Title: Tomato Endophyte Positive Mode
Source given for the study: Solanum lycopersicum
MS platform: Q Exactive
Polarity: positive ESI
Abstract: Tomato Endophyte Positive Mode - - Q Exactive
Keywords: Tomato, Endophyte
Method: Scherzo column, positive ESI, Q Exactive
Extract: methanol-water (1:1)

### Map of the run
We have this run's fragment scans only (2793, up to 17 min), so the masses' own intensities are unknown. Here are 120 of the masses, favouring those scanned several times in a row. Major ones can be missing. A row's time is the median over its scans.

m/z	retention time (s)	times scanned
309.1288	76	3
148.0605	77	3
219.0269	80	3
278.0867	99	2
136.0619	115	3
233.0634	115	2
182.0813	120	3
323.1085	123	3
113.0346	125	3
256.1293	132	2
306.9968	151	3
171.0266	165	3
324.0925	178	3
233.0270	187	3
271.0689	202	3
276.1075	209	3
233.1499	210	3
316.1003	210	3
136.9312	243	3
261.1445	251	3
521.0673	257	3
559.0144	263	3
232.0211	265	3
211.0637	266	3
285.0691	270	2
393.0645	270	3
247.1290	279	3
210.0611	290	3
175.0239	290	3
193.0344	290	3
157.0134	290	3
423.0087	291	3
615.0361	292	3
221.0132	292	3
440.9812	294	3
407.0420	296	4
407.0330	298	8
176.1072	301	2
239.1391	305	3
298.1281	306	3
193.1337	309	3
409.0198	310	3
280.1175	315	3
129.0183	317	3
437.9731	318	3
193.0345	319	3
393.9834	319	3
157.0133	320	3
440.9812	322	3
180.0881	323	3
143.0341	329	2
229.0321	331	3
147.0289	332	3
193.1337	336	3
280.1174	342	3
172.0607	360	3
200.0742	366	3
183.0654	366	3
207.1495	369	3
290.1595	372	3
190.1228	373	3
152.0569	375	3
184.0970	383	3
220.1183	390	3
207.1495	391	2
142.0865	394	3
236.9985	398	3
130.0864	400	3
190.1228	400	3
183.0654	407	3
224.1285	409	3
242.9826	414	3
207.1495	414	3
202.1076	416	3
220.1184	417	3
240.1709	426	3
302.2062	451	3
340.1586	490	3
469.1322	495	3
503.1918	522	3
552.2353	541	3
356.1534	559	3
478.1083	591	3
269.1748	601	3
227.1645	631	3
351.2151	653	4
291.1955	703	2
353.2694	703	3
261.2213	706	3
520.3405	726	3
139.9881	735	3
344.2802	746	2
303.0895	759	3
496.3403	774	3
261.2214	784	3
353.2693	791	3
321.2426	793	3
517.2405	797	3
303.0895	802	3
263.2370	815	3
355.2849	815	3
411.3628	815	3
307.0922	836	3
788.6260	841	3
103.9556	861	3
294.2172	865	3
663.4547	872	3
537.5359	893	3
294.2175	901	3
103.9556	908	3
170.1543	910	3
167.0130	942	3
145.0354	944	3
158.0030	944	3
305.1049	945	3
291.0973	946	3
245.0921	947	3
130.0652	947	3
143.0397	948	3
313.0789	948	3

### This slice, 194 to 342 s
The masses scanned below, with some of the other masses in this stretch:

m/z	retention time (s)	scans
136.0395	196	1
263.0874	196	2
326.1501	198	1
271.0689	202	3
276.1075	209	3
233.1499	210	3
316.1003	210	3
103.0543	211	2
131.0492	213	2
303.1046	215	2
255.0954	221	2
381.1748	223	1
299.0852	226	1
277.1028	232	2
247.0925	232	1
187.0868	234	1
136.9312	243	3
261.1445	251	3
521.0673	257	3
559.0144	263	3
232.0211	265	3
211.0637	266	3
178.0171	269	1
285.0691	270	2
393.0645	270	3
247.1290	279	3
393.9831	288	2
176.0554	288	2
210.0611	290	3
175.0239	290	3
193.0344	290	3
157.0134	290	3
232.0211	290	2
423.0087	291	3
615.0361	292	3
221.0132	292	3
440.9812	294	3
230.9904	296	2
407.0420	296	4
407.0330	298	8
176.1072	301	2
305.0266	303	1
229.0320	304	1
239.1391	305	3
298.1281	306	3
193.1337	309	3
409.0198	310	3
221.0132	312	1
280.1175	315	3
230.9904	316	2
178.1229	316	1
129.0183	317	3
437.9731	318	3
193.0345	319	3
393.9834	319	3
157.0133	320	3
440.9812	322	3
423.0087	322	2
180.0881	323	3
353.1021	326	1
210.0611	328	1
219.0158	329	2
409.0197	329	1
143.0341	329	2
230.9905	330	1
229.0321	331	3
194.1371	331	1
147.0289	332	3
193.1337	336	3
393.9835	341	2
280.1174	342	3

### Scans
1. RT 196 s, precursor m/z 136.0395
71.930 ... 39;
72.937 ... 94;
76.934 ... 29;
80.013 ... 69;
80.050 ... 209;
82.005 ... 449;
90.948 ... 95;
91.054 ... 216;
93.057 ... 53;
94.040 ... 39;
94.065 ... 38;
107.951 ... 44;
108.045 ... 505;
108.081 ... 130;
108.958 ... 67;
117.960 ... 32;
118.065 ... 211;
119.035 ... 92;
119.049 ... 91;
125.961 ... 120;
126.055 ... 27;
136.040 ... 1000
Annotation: Ion formula C7H6NO2+; adduct and structure open. Estimated probability 1.00.
Peak formulas, by exact mass:
  m/z 80.013 C4H2NO+ loss of C3H4O
  m/z 80.050 C5H6N+ loss of C2O2
  m/z 82.005 C4H2O2+•
  m/z 108.045 C6H6NO+ loss of CO
  m/z 136.040 precursor

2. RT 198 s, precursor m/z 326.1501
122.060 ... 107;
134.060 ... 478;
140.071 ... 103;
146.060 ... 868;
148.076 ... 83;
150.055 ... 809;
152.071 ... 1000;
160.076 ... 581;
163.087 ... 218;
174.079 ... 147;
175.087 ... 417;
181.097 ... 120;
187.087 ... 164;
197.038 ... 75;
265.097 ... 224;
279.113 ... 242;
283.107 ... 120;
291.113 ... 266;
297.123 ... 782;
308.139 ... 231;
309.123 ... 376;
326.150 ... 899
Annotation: C18H20N3O3+; most likely C18H19N3O3 as [M+H]+. No structure assigned. Estimated probability 0.83.
Structure candidates for C18H19N3O3 [M+H]+, most likely first:
  Cc1ncc(CO)c(C=NCCc2c[nH]c3ccc(O)cc23)c1O (20%)
  Cc1ncc(CO)c(C2NCCc3c2[nH]c2ccc(O)cc32)c1O (in silico) (7%)
  none of these (73%)
Peak formulas, by exact mass:
  m/z 122.060 C7H8NO+
  m/z 134.060 C8H8NO+
  m/z 140.071 C7H10NO2+
  m/z 146.060 C9H8NO+
  m/z 148.076 C9H10NO+
  m/z 150.055 C8H8NO2+
  m/z 152.071 C8H10NO2+
  m/z 160.076 C10H10NO+
  m/z 163.087 C9H11N2O+
  m/z 174.079 C10H10N2O+•
  m/z 175.087 C10H11N2O+
  m/z 181.097 C9H13N2O2+
  m/z 187.087 C11H11N2O+
  m/z 265.097 C16H13N2O2+ loss of C2H7NO
  m/z 279.113 C17H15N2O2+ loss of CH5NO
  m/z 283.107 C16H15N2O3+ loss of C2H5N
  m/z 291.113 C18H15N2O2+ loss of H2O + NH3
  m/z 297.123 C17H17N2O3+ loss of CH3N
  m/z 308.139 C18H18N3O2+ loss of H2O
  m/z 309.123 C18H17N2O3+ loss of NH3
  m/z 326.150 precursor

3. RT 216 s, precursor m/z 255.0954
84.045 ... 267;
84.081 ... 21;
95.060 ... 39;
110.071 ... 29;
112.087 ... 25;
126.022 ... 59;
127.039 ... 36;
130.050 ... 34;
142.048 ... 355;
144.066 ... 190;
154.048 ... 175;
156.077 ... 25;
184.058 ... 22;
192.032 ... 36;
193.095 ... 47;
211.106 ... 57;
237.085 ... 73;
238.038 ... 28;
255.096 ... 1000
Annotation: C9H16N2NaO5+; most likely C9H16N2O5 as [M+Na]+. No structure assigned. Estimated probability 0.98. Likely class: Carboxylic acids and derivatives.
Peak formulas, by exact mass:
  m/z 84.045 C4H6NO+
  m/z 84.081 C5H10N+
  m/z 95.060 C5H7N2+
  m/z 127.039 C6H7O3+
  m/z 130.050 C5H8NO3+
  m/z 142.048 C4H9NNaO3+
  m/z 144.066 C6H10NO3+
  m/z 154.048 C5H9NNaO3+
  m/z 184.058 C6H11NNaO4+ loss of C3H5NO
  m/z 193.095 C8H14N2NaO2+ loss of CH2O3
  m/z 211.106 C8H16N2NaO3+ loss of CO2
  m/z 237.085 C9H14N2NaO4+ loss of H2O
  m/z 255.096 precursor

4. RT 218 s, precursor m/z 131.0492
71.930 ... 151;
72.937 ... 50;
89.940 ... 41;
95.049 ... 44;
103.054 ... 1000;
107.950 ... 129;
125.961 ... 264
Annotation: Ion formula C9H7O+; adduct and structure open. Estimated probability 1.00.
Structure candidates for C9H8O2 [M+H-H2O]+, most likely first:
  Cinnamic acid, O=C(O)C=Cc1ccccc1 (42%)
  none of these (58%)
Peak formulas, by exact mass:
  m/z 103.054 C8H7+ loss of CO

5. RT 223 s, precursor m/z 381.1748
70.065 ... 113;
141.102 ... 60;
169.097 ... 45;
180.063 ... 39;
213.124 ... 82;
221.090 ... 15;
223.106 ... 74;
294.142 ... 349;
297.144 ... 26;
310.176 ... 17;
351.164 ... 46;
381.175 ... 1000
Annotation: Best ion formula, uncertain: C15H26N4NaO6+. Estimated probability 0.79.
Structure candidates for C15H26N4O6 [M+Na]+, most likely first:
  CC(C)C(NC(=O)C(CO)NC(=O)C1CCCN1C(=O)CN)C(=O)O (18%)
  CCOC(=O)C(CCC(N)=O)NC(=O)C1CCCN1C(=O)C(N)CO (in silico) (7%)
  none of these (75%)
Peak formulas, by exact mass:
  m/z 70.065 C4H8N+
  m/z 141.102 C7H13N2O+
  m/z 169.097 C8H13N2O2+
  m/z 180.063 C7H11NNaO3+
  m/z 213.124 C10H17N2O3+
  m/z 221.090 C9H14N2NaO3+
  m/z 223.106 C9H16N2NaO3+
  m/z 294.142 C12H21N3NaO4+ loss of C3H5NO2
  m/z 297.144 C14H21N2O5+ loss of CH5N2NaO
  m/z 310.176 C15H24N3O4+ loss of H2NNaO2
  m/z 351.164 C14H24N4NaO5+ loss of CH2O
  m/z 381.175 precursor

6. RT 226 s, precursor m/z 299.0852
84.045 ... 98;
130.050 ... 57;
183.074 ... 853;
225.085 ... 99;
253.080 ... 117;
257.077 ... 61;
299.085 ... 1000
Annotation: C10H16N2NaO7+; most likely C10H16N2O7 as [M+Na]+. No structure assigned. Estimated probability 0.92.
Peak formulas, by exact mass:
  m/z 84.045 C4H6NO+
  m/z 130.050 C5H8NO3+
  m/z 183.074 C6H12N2NaO3+
  m/z 225.085 C8H14N2NaO4+ loss of C2H2O3
  m/z 253.080 C9H14N2NaO5+ loss of CH2O2
  m/z 257.077 C10H13N2O6+
  m/z 299.085 precursor

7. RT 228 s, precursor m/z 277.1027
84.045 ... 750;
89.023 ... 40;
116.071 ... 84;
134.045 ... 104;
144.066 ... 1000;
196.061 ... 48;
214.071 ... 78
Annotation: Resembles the [M+H]+ spectrum of EDDS (O=C(O)CC(NCCNC(CC(=O)O)C(=O)O)C(=O)O, m/z 293.0979); the precursor differs by -O. Ion C10H17N2O7+, neutral C10H16N2O7. The formula is firmer than the structure.
Peak formulas, by exact mass:
  m/z 84.045 C4H6NO+
  m/z 116.071 C5H10NO2+
  m/z 134.045 C4H8NO4+
  m/z 144.066 C6H10NO3+

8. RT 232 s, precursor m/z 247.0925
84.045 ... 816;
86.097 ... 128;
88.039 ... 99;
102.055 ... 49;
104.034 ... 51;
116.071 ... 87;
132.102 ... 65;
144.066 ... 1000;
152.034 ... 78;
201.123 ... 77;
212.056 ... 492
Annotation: C9H15N2O6+; most likely C9H14N2O6 as [M+H]+. No structure assigned. Estimated probability 0.95.
Peak formulas, by exact mass:
  m/z 84.045 C4H6NO+
  m/z 86.097 C5H12N+
  m/z 88.039 C3H6NO2+
  m/z 102.055 C4H8NO2+
  m/z 104.034 C3H6NO3+
  m/z 116.071 C5H10NO2+
  m/z 132.102 C6H14NO2+
  m/z 144.066 C6H10NO3+
  m/z 152.034 C7H6NO3+
  m/z 212.056 C9H10NO5+ loss of H2O + NH3

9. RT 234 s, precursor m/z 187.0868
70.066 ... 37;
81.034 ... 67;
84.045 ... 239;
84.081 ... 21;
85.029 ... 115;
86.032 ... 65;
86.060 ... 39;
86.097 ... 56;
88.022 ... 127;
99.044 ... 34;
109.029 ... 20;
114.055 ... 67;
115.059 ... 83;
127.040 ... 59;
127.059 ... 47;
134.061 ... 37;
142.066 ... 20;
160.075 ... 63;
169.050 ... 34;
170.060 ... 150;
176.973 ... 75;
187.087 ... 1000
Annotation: C11H11N2O+; most likely C11H10N2O as [M+H]+. No structure assigned.

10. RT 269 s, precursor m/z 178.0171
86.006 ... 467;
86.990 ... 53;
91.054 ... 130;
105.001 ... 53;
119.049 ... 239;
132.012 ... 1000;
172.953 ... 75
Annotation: Ion formula C5H8NO4S+; adduct and structure open. Estimated probability 1.00. Likely class: Carboxylic acids and derivatives.
Peak formulas, by exact mass:
  m/z 86.006 C3H4NS+ loss of C2H4O4
  m/z 86.990 C3H3OS+ loss of C2H5NO3
  m/z 105.001 C3H5O2S+ loss of C2H3NO2
  m/z 132.012 C4H6NO2S+ loss of CH2O2

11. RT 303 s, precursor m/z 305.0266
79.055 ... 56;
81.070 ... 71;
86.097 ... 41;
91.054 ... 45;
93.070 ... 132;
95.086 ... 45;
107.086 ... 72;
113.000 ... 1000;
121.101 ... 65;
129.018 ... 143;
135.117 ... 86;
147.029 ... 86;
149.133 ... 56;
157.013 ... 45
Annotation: Low-mass fragments fit 93.070 C7H9+, 81.070 C6H9+, 79.055 C6H7+. Formula: undetermined. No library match.

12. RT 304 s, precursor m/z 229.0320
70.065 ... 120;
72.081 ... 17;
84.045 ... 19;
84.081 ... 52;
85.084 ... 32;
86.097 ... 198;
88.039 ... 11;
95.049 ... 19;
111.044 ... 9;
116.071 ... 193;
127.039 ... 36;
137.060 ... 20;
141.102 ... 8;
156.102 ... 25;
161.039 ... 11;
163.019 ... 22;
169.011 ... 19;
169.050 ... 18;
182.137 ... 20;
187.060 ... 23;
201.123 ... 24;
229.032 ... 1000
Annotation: Formula: undetermined. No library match.

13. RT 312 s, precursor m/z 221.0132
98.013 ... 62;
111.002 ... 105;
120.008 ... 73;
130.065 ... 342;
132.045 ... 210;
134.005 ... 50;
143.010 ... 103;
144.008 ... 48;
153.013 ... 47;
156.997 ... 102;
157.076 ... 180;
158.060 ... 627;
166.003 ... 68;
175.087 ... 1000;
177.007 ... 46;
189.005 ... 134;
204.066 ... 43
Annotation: Losses from the precursor: CH2O2 + H2O to 156.997. Formula: undetermined. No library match.

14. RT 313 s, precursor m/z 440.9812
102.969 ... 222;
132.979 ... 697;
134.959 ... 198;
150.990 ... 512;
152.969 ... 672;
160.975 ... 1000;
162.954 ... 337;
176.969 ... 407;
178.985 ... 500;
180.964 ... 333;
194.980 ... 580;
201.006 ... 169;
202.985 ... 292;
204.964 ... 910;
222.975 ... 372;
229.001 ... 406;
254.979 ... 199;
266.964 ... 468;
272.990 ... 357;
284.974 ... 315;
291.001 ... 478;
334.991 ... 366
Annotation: Likely inorganic or metal-containing ion. Estimated probability 0.80.

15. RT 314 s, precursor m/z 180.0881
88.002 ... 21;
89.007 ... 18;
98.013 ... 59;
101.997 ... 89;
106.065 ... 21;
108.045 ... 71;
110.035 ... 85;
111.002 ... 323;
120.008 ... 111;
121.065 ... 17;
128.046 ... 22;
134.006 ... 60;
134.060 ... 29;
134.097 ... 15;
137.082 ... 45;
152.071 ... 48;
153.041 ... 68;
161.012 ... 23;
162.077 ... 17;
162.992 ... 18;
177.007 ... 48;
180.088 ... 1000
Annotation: Best ion formula, uncertain: C7H10N5O+.

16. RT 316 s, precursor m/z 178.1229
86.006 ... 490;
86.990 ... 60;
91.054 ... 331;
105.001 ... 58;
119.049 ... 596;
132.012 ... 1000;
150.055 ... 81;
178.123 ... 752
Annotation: Ion formula C11H16NO+; adduct and structure open.

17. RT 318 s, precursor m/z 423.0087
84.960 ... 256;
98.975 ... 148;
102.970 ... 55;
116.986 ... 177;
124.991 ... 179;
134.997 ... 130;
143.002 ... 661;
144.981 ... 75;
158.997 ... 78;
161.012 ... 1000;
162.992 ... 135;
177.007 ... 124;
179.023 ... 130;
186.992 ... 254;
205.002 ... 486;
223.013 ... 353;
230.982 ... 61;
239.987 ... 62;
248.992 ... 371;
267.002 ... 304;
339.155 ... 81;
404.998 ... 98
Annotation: Likely metal adduct ion. Estimated probability 0.62.

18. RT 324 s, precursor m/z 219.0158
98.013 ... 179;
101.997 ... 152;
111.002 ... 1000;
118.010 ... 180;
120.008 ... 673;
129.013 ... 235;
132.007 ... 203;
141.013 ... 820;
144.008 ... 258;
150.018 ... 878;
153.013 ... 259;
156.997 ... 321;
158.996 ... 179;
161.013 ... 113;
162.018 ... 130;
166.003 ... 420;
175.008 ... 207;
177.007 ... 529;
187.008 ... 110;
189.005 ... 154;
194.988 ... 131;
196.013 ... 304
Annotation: Losses from the precursor: CH2O to 189.005. Formula: undetermined. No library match.

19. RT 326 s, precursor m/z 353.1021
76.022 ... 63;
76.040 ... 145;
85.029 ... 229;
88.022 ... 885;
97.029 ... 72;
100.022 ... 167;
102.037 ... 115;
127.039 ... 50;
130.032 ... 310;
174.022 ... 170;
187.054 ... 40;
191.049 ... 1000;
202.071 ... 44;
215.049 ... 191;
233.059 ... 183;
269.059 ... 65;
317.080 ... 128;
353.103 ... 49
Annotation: Losses from the precursor: 2 H2O to 317.080, C6H10O5 to 191.049. Low-mass fragments fit 127.039 C6H7O3+, 97.029 C5H5O2+, 85.029 C4H5O2+, 76.040 C2H6NO2+. Tentative formulas, best first: C12H21N2O8S+ 0.47. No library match.

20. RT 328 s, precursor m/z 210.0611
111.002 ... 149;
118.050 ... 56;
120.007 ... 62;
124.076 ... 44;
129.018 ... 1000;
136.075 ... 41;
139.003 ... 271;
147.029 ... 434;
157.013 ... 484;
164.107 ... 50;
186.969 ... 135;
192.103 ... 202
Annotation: Likely Citric acid, O=C(O)CC(O)(CC(=O)O)C(=O)O (C6H8O7, [M+NH4]+). Estimated probability 0.89. Likely class: Carboxylic acids and derivatives.
Structure candidates for C6H8O7 [M+NH4]+, most likely first:
  Citric acid, O=C(O)CC(O)(CC(=O)O)C(=O)O (89%)
  none of these (11%)
Peak formulas, by exact mass:
  m/z 129.018 C5H5O4+
  m/z 147.029 C5H7O5+ loss of CH5NO2
  m/z 157.013 C6H5O5+ loss of 2 H2O + NH3

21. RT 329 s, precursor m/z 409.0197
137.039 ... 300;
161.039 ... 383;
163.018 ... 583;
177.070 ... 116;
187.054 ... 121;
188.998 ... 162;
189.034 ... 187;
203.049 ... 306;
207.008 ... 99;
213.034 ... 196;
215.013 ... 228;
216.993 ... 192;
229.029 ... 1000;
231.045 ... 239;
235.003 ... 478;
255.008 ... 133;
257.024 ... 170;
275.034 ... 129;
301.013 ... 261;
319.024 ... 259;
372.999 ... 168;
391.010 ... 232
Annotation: Likely metal adduct ion. Estimated probability 0.76.

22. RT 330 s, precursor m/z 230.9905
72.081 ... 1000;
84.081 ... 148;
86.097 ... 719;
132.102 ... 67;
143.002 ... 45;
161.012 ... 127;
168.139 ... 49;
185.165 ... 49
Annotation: Elutes with scan 20, and the two masses fit one molecule, C6H8O7, as [M+NH4]+ there and [M+K]+ here. From this scan alone: Formula: undetermined. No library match.

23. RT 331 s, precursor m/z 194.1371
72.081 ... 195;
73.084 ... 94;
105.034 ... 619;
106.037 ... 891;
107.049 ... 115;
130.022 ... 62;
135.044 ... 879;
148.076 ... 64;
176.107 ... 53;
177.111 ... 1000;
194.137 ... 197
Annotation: Ion formula C11H17N2O+; adduct and structure open. The selected precursor is its M+1 isotope peak.

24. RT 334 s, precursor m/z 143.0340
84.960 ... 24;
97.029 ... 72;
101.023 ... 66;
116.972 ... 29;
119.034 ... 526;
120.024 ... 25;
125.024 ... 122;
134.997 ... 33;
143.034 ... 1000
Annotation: Ion formula C6H7O4+; adduct and structure open.

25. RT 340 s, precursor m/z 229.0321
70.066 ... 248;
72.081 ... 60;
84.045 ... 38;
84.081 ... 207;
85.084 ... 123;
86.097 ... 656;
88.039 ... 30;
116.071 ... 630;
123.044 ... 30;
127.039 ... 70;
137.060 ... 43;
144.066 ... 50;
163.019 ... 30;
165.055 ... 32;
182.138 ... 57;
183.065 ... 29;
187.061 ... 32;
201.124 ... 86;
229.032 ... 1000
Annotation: Low-mass fragments fit 127.039 C6H7O3+. Formula: undetermined. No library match.

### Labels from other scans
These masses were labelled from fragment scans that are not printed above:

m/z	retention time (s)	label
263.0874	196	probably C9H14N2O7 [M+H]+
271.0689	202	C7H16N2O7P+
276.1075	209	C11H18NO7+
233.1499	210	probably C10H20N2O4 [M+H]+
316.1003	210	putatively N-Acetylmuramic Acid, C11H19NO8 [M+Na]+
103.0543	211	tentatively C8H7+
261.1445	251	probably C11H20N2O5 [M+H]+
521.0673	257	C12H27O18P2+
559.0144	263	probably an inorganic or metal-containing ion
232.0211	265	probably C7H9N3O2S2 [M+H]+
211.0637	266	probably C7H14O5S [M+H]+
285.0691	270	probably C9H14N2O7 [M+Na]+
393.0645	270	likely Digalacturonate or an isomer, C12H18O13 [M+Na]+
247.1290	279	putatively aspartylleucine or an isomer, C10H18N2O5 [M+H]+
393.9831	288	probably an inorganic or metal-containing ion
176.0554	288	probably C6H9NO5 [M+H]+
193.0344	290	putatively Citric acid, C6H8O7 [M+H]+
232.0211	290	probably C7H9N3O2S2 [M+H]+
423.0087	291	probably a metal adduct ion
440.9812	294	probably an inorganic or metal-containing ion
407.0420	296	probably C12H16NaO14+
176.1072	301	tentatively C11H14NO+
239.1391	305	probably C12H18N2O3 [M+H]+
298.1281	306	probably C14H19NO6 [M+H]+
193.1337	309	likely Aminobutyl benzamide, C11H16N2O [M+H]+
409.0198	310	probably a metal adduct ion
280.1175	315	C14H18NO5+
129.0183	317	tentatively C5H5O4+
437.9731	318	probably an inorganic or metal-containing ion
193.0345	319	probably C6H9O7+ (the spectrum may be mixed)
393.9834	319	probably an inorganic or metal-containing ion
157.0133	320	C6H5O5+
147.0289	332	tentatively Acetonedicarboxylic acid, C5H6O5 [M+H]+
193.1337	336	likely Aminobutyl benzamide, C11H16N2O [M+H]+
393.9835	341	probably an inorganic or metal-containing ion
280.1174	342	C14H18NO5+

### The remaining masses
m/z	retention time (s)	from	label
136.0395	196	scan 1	C7H6NO2+
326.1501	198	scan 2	probably C18H19N3O3 [M+H]+
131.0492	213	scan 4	C9H7O+
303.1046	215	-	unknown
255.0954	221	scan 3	probably C9H16N2O5 [M+Na]+
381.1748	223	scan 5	tentatively C15H26N4NaO6+
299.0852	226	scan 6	probably C10H16N2O7 [M+Na]+
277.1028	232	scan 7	probably C10H16N2O7 [M+H]+
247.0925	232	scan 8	probably C9H14N2O6 [M+H]+
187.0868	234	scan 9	probably C11H10N2O [M+H]+
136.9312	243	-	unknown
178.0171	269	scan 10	C5H8NO4S+
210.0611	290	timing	probably [M+NH4]+ of the molecule that gives 193.0344 (putatively Citric acid)
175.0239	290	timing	probably [M+H-H2O]+ of the molecule that gives 193.0344 (putatively Citric acid)
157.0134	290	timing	probably [M+H-2H2O]+ of the molecule that gives 193.0344 (putatively Citric acid)
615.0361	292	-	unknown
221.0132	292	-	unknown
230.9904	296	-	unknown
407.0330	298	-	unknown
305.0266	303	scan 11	unknown
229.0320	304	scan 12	unknown
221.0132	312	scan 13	unknown
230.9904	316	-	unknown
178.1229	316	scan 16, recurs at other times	probably C11H16NO+ (perhaps background, or a peak's tail)
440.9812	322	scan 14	probably an inorganic or metal-containing ion
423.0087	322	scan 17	probably a metal adduct ion
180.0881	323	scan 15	tentatively C7H10N5O+
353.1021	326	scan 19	unknown
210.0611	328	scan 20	likely Citric acid, C6H8O7 [M+NH4]+
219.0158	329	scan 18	unknown
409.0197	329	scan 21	probably a metal adduct ion
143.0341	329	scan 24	probably C6H7O4+
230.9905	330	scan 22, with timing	probably [M+K]+ of the molecule that gives 210.0611 (likely Citric acid)
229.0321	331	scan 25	unknown
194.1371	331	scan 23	perhaps an isotope peak of C11H17N2O+

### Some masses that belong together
- At 290 s, 4 masses probably come from one molecule, putatively Citric acid (C6H8O7): 193.0344 [M+H]+, 210.0611 [M+NH4]+, 175.0239 [M+H-H2O]+ and 157.0134 [M+H-2H2O]+.
- At 328 s, 2 masses probably come from one molecule, likely Citric acid (C6H8O7): 210.0611 [M+NH4]+ and 230.9905 [M+K]+.